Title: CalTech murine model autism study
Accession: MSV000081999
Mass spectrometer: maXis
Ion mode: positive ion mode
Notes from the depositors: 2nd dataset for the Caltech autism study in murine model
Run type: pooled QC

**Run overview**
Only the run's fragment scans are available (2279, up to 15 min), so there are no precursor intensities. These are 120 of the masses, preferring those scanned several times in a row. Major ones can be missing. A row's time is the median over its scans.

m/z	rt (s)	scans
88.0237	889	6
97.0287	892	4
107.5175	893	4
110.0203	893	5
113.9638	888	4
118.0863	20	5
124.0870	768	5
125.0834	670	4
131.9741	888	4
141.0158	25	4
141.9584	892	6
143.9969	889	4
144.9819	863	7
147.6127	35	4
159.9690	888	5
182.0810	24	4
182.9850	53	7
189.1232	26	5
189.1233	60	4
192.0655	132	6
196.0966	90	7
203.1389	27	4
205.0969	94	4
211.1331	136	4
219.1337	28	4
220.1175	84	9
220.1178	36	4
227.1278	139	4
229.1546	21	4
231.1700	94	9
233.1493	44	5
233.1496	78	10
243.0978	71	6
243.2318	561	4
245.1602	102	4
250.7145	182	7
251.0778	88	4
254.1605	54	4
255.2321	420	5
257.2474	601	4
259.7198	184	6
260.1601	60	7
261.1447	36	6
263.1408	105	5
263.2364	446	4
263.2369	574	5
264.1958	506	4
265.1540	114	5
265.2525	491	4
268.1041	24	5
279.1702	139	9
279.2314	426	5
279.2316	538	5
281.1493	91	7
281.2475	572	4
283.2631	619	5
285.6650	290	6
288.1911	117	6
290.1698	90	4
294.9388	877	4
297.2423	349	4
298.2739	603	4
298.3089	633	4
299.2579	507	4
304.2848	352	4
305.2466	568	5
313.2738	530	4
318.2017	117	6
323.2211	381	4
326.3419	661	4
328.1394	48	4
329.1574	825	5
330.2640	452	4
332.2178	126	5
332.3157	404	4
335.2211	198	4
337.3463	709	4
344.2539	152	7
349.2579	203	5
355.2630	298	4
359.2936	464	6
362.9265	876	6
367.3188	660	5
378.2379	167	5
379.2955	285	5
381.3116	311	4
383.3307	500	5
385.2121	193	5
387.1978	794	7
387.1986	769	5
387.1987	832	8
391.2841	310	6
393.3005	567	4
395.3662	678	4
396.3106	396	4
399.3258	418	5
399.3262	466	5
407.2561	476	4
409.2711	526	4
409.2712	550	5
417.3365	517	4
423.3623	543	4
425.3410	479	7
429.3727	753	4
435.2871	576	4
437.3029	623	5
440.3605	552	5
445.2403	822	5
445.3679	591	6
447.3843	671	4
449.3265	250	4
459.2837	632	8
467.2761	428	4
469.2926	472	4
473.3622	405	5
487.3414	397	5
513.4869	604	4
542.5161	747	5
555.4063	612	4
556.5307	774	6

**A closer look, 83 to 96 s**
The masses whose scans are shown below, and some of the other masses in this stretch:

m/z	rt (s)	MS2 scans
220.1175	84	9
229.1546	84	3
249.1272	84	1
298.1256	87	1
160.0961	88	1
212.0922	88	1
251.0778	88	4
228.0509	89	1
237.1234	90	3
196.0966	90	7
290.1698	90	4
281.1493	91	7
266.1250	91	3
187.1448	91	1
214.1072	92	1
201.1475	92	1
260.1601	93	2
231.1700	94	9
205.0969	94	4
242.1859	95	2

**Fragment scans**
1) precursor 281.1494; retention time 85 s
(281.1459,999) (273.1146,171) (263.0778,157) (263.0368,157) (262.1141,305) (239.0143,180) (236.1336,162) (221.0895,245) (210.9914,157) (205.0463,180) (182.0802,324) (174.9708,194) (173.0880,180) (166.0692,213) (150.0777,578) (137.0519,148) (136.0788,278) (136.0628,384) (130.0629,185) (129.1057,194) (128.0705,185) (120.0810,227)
By mass alone: 128.0705 C6H10NO2+, 120.0810 C8H10N+. Possible markers: 120.0810 (phenylalanine immonium). Formula: undetermined. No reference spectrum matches.

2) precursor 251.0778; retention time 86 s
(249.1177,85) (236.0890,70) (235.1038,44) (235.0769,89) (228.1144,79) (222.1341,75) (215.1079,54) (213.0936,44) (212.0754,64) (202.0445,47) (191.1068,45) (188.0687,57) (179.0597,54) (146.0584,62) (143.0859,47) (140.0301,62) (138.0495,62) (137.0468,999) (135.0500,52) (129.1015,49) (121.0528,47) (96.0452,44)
Tentative composition C10H11N4O4+. This scan alone may not settle the call. Confidence 0.85.
Peak formulas, by exact mass:
96.0452 = C5H6NO+

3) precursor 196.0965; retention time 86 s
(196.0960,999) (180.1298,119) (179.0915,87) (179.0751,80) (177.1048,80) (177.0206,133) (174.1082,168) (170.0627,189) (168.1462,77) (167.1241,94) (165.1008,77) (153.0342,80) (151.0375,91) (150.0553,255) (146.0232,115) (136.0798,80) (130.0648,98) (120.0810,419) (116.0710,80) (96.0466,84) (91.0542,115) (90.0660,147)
C10H14NO3+; most likely C10H13NO3 as [M+H]+. No structure assigned.

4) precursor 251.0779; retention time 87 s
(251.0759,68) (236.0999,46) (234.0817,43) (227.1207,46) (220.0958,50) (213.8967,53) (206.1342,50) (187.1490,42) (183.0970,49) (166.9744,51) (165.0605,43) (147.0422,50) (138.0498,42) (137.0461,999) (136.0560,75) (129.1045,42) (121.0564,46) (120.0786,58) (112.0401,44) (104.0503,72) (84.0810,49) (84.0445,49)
Tentative composition C10H11N4O4+. This scan alone may not settle the call. Confidence 0.85.
Peak formulas, by exact mass:
251.0759 = precursor
137.0461 = C5H5N4O+
112.0401 = C5H6NO2+
104.0503 = C7H6N+
84.0445 = C4H6NO+

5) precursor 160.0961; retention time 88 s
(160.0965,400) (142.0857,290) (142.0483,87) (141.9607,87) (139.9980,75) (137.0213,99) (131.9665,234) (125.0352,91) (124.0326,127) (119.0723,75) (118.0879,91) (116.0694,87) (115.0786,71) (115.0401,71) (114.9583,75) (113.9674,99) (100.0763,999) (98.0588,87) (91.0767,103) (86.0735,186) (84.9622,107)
The ion is C7H14NO3+. Confidence 0.94.
Ranked candidates for C7H13NO3 [M+H]+:
C2:0 N-Acyl 5-aminovaleric acid, CC(=O)NCCCCC(=O)O: 43%
something else: 57%
Peak formulas, by exact mass:
160.0965 = precursor
142.0857 = C7H12NO2+ loss of H2O
100.0763 = C5H10NO+ loss of C2H4O2

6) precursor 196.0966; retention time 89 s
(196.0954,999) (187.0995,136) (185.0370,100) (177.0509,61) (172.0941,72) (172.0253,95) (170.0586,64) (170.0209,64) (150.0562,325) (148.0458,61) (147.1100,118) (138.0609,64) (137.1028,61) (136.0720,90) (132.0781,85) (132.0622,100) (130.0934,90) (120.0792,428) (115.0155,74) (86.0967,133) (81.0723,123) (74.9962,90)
Tentative composition C10H14NO3+.

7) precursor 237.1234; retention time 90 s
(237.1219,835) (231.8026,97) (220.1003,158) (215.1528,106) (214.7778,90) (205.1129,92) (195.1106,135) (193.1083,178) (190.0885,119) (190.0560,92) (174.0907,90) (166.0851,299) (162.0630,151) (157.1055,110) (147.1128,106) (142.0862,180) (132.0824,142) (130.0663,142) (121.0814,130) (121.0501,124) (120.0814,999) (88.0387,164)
Tentative formulas, best first: C12H17N2O3+ 0.85. If right, neutral C12H16N2O3, [M+H]+. Assuming C12H17N2O3+: assigned product ions: 174.0907 C11H12NO+, 142.0862 C7H12NO2+, 120.0814 C8H10N+, 88.0387 C3H6NO2+. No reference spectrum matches.

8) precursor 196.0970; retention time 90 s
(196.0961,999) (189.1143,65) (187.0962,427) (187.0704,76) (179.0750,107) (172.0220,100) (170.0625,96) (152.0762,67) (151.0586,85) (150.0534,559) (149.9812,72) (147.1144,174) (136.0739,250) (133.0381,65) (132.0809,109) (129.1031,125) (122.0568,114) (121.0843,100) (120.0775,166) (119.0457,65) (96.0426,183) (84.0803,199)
C10H14NO3+; most likely C10H13NO3 as [M+H]+. No structure assigned. Much of the strong signal is not assigned to this ion.

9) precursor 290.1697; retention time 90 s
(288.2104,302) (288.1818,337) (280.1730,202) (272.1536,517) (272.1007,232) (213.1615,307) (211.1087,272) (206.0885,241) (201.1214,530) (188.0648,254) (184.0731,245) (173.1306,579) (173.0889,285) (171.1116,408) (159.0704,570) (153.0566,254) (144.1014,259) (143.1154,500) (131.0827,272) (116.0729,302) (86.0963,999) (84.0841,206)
By mass alone: 86.0963 C5H12N+. Formula: undetermined. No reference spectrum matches.

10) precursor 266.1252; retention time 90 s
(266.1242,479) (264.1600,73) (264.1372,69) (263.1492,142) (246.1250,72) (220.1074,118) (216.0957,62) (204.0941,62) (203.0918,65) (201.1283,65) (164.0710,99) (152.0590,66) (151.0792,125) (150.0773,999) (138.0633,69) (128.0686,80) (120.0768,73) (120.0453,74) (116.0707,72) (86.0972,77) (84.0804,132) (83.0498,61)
C11H16N5O3+; most likely C11H15N5O3 as [M+H]+. No structure assigned. This scan alone may not settle the call. Confidence 0.77.
Peak formulas, by exact mass:
266.1242 = precursor
203.0918 = C10H11N4O+ loss of CH5NO2
164.0710 = C9H10NO2+
150.0773 = C6H8N5+
120.0768 = C3H10N3O2+
120.0453 = C7H6NO+
116.0707 = C5H10NO2+
86.0972 = C5H12N+
84.0804 = C5H10N+
83.0498 = C5H7O+

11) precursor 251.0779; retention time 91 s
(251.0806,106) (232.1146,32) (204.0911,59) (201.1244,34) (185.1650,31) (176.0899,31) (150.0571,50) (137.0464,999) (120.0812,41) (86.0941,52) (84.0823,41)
Tentative composition C10H11N4O4+. This scan alone may not settle the call. Confidence 0.85.
Peak formulas, by exact mass:
137.0464 = C5H5N4O+
120.0812 = C8H10N+

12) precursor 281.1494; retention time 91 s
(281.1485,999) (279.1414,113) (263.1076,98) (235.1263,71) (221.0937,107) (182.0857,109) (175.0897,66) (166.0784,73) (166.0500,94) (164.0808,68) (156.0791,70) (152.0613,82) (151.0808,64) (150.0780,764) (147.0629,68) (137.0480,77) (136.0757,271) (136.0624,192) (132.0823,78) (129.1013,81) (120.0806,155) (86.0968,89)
[M+H]+ of C14H20N2O4; a weak lead is Tyrosyl-Valine, CC(C)C(NC(=O)C(N)Cc1ccc(O)cc1)C(=O)O or something close to it. This scan alone may not settle the call. Confidence 0.54.
Ranked candidates for C14H20N2O4 [M+H]+:
Tyrosyl-Valine, CC(C)C(NC(=O)C(N)Cc1ccc(O)cc1)C(=O)O: 19%
CCCC(NC(=O)C(N)Cc1ccc(O)cc1)C(=O)O (in silico): 4%
something else: 77%
Peak formulas, by exact mass:
281.1485 = precursor
166.0500 = C8H8NO3+
152.0613 = C12H8+•
150.0780 = C8H10N2O+•
137.0480 = C7H7NO2+•
136.0757 = C8H10NO+
136.0624 = C7H8N2O+•
129.1013 = C6H13N2O+
120.0806 = C8H10N+
86.0968 = C5H12N+

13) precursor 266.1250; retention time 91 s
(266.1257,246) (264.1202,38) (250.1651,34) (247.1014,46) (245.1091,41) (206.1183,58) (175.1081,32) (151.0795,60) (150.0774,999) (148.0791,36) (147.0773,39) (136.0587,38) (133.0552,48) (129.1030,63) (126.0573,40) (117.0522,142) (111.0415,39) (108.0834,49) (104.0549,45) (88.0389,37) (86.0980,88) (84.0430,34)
C11H16N5O3+; most likely C11H15N5O3 as [M+H]+. No structure assigned. This scan alone may not settle the call. Confidence 0.77.
Peak formulas, by exact mass:
266.1257 = precursor
150.0774 = C6H8N5+
129.1030 = C6H13N2O+

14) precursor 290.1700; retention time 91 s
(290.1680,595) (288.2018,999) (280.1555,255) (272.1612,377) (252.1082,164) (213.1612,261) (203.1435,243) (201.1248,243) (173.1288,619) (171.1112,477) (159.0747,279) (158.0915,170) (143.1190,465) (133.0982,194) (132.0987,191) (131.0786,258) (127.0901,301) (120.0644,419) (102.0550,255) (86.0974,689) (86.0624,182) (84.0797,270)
By mass alone: 102.0550 C4H8NO2+. Formula: undetermined. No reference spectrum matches.

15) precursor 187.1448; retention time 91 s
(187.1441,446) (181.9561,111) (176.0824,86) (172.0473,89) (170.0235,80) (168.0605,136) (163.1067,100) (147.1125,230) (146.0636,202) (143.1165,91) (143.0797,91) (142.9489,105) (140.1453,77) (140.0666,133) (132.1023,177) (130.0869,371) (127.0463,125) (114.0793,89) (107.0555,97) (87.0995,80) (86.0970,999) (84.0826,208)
Tentative composition C9H19N2O2+. Possibly formed in the source. Confidence 0.87.
Peak formulas, by exact mass:
187.1441 = precursor
147.1125 = C6H15N2O2+ loss of C3H4
132.1023 = C6H14NO2+ loss of C3H5N
130.0869 = C6H12NO2+ loss of C3H7N
86.0970 = C5H12N+

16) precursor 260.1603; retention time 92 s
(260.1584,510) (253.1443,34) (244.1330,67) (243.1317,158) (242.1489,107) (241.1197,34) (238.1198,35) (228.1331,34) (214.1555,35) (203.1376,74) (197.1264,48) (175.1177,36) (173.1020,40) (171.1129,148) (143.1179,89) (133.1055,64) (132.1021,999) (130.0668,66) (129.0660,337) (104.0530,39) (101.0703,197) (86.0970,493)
Losses from the precursor: H2O to 242.1489. Tentative formulas, best first: C11H22N3O4+ 0.96. If right, neutral C11H21N3O4, [M+H]+. Assuming C11H22N3O4+: fragment formulas: 242.1489 C11H20N3O3+, 171.1129 C8H15N2O2+, 143.1179 C7H15N2O+, 132.1021 C6H14NO2+, 129.0660 C5H9N2O2+, 101.0703 C4H9N2O+, 86.0970 C5H12N+. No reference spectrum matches.

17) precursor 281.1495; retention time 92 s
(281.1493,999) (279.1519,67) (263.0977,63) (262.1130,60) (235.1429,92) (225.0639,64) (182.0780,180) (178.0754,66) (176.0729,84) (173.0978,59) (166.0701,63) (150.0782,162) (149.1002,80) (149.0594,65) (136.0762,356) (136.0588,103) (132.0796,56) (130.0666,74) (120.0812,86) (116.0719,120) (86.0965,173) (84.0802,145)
Tentative composition C14H21N2O4+.

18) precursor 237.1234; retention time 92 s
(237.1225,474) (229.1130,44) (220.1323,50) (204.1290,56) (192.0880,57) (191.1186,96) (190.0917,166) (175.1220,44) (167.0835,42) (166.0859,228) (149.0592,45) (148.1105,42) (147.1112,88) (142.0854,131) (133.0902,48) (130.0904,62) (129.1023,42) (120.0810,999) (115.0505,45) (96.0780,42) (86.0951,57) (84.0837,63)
C12H17N2O3+; most likely C12H16N2O3 as [M+H]+. No structure assigned. Confidence 0.98.
Ranked candidates for C12H16N2O3 [M+H]+:
beta-Ala-Phe, NCCC(=O)NC(Cc1ccccc1)C(=O)O: 38%
Ala-phe, CC(N)C(=O)NC(Cc1ccccc1)C(=O)O: 6%
something else: 56%
Peak formulas, by exact mass:
237.1225 = precursor
191.1186 = C11H15N2O+ loss of CH2O2
175.1220 = C11H15N2+ loss of CH2O3
166.0859 = C9H12NO2+ loss of C3H5NO
149.0592 = C9H9O2+ loss of C3H8N2O
142.0854 = C7H12NO2+ loss of C5H5NO
129.1023 = C6H13N2O+
120.0810 = C8H10N+
115.0505 = C4H7N2O2+

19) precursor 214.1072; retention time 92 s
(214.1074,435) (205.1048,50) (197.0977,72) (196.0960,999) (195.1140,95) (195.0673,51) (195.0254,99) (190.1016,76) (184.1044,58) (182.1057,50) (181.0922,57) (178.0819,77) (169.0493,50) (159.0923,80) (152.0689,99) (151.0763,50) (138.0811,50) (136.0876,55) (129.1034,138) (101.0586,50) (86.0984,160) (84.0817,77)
The ion is C10H16NO4+. Confidence 0.96.
Peak formulas, by exact mass:
214.1074 = precursor
196.0960 = C10H14NO3+ loss of H2O
169.0493 = C8H9O4+ loss of C2H7N
151.0763 = C9H11O2+ loss of CH5NO2
84.0817 = C5H10N+

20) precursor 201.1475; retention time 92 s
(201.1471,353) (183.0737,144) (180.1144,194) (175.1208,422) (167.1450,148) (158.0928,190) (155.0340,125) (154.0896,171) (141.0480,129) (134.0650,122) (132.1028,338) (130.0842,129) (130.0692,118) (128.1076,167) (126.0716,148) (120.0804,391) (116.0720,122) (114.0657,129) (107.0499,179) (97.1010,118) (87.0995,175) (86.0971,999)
By mass alone: 128.1076 C7H14NO+, 97.1010 C7H13+. Formula: undetermined. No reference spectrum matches.

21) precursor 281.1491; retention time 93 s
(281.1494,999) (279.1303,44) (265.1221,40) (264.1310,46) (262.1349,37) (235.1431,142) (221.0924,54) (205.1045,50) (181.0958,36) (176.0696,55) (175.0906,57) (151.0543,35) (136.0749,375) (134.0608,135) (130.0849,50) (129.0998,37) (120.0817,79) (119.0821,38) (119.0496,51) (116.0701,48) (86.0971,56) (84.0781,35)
[M+H]+ of C14H20N2O4; a weak lead is Tyrosyl-Valine, CC(C)C(NC(=O)C(N)Cc1ccc(O)cc1)C(=O)O or something close to it. Confidence 0.58.
Ranked candidates for C14H20N2O4 [M+H]+:
Tyrosyl-Valine, CC(C)C(NC(=O)C(N)Cc1ccc(O)cc1)C(=O)O: 18%
CCCC(N)C(=O)NC(Cc1ccc(O)cc1)C(=O)O: 3%
CCCC(NC(=O)C(N)Cc1ccc(O)cc1)C(=O)O (in silico): 3%
something else: 76%
Peak formulas, by exact mass:
281.1494 = precursor
235.1431 = C13H19N2O2+ loss of CH2O2
221.0924 = C11H13N2O3+ loss of C3H8O
176.0696 = C10H10NO2+
151.0543 = C12H7+
136.0749 = C8H10NO+
134.0608 = C8H8NO+
120.0817 = C8H10N+
119.0821 = C4H11N2O2+
119.0496 = C8H7O+
116.0701 = C5H10NO2+
86.0971 = C5H12N+

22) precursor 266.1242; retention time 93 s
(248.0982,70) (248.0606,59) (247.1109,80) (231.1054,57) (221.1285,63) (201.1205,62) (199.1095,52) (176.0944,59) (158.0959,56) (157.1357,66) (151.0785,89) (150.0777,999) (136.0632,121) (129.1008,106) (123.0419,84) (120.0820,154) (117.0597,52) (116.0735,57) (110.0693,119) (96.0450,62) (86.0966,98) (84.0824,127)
C11H16N5O3+; most likely C11H15N5O3 as [M+H]+. No structure assigned. This scan alone may not settle the call. Confidence 0.77.
Peak formulas, by exact mass:
150.0777 = C6H8N5+
136.0632 = C7H8N2O+•
96.0450 = C5H6NO+
86.0966 = C5H12N+

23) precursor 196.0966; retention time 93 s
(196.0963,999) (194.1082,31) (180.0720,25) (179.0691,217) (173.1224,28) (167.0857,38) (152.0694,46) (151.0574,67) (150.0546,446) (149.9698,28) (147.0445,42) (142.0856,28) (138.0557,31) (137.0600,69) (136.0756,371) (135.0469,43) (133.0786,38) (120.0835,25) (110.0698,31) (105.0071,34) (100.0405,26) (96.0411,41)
C10H14NO3+; most likely C10H13NO3 as [M+H]+. No structure assigned. Confidence 0.90.
Ranked candidates for C10H13NO3 [M+H]+:
Tyrosine methyl ester, COC(=O)C(N)Cc1ccc(O)cc1: 25%
something else: 75%
Peak formulas, by exact mass:
196.0963 = precursor
150.0546 = C8H8NO2+ loss of C2H6O
147.0445 = C9H7O2+
142.0856 = C7H12NO2+ loss of C3H2O
138.0557 = C7H8NO2+ loss of C3H6O
137.0600 = C8H9O2+ loss of C2H5NO
136.0756 = C8H10NO+ loss of C2H4O2

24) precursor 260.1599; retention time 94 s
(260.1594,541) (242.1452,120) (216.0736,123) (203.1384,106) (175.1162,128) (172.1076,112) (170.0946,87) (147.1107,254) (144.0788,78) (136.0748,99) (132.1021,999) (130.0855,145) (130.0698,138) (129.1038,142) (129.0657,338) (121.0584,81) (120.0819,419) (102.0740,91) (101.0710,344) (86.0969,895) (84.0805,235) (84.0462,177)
C11H22N3O4+; most likely C11H21N3O4 as [M+H]+. No structure assigned. Confidence 0.93.
Peak formulas, by exact mass:
260.1594 = precursor
203.1384 = C9H19N2O3+ loss of C2H3NO
172.1076 = C7H14N3O2+ loss of C4H8O2
136.0748 = C8H10NO+
132.1021 = C6H14NO2+
130.0855 = C6H12NO2+
129.0657 = C5H9N2O2+
101.0710 = C4H9N2O+
86.0969 = C5H12N+
84.0805 = C5H10N+

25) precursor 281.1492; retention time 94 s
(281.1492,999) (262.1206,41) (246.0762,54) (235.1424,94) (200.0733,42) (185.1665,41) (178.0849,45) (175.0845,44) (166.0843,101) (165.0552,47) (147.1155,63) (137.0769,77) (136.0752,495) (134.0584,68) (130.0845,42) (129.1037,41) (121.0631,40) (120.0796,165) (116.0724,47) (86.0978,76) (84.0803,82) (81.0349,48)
[M+H]+ of C14H20N2O4; a weak lead is Tyrosyl-Valine, CC(C)C(NC(=O)C(N)Cc1ccc(O)cc1)C(=O)O or something close to it.

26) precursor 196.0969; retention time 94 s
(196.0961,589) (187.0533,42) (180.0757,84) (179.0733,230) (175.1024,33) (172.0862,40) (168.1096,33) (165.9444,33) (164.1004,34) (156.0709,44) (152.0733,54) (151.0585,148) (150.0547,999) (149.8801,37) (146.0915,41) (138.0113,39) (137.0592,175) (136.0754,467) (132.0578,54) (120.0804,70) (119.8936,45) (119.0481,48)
C10H14NO3+; most likely C10H13NO3 as [M+H]+. No structure assigned. Confidence 0.86.
Ranked candidates for C10H13NO3 [M+H]+:
Tyrosine methyl ester, COC(=O)C(N)Cc1ccc(O)cc1: 25%
something else: 75%
Peak formulas, by exact mass:
196.0961 = precursor
150.0547 = C8H8NO2+ loss of C2H6O
137.0592 = C8H9O2+ loss of C2H5NO
136.0754 = C8H10NO+ loss of C2H4O2
120.0804 = C8H10N+ loss of C2H4O3

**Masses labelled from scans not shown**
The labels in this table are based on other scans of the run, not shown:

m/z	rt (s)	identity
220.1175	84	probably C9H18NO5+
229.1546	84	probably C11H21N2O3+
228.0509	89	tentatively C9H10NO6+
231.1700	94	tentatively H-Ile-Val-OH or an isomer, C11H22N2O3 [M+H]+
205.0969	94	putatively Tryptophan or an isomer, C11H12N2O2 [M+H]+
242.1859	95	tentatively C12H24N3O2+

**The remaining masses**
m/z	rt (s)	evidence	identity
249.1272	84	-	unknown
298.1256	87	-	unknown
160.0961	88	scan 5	C7H14NO3+
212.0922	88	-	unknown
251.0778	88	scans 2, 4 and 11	tentatively C10H11N4O4+
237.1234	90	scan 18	probably C12H16N2O3 [M+H]+
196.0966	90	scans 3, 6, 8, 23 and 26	probably C10H13NO3 [M+H]+
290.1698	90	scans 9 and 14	unknown
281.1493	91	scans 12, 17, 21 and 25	tentatively Tyrosyl-Valine or an isomer, C14H20N2O4 [M+H]+
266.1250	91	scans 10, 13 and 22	probably C11H15N5O3 [M+H]+
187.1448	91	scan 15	tentatively C9H19N2O2+
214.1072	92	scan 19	C10H16NO4+
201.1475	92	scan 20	unknown
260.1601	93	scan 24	probably C11H21N3O4 [M+H]+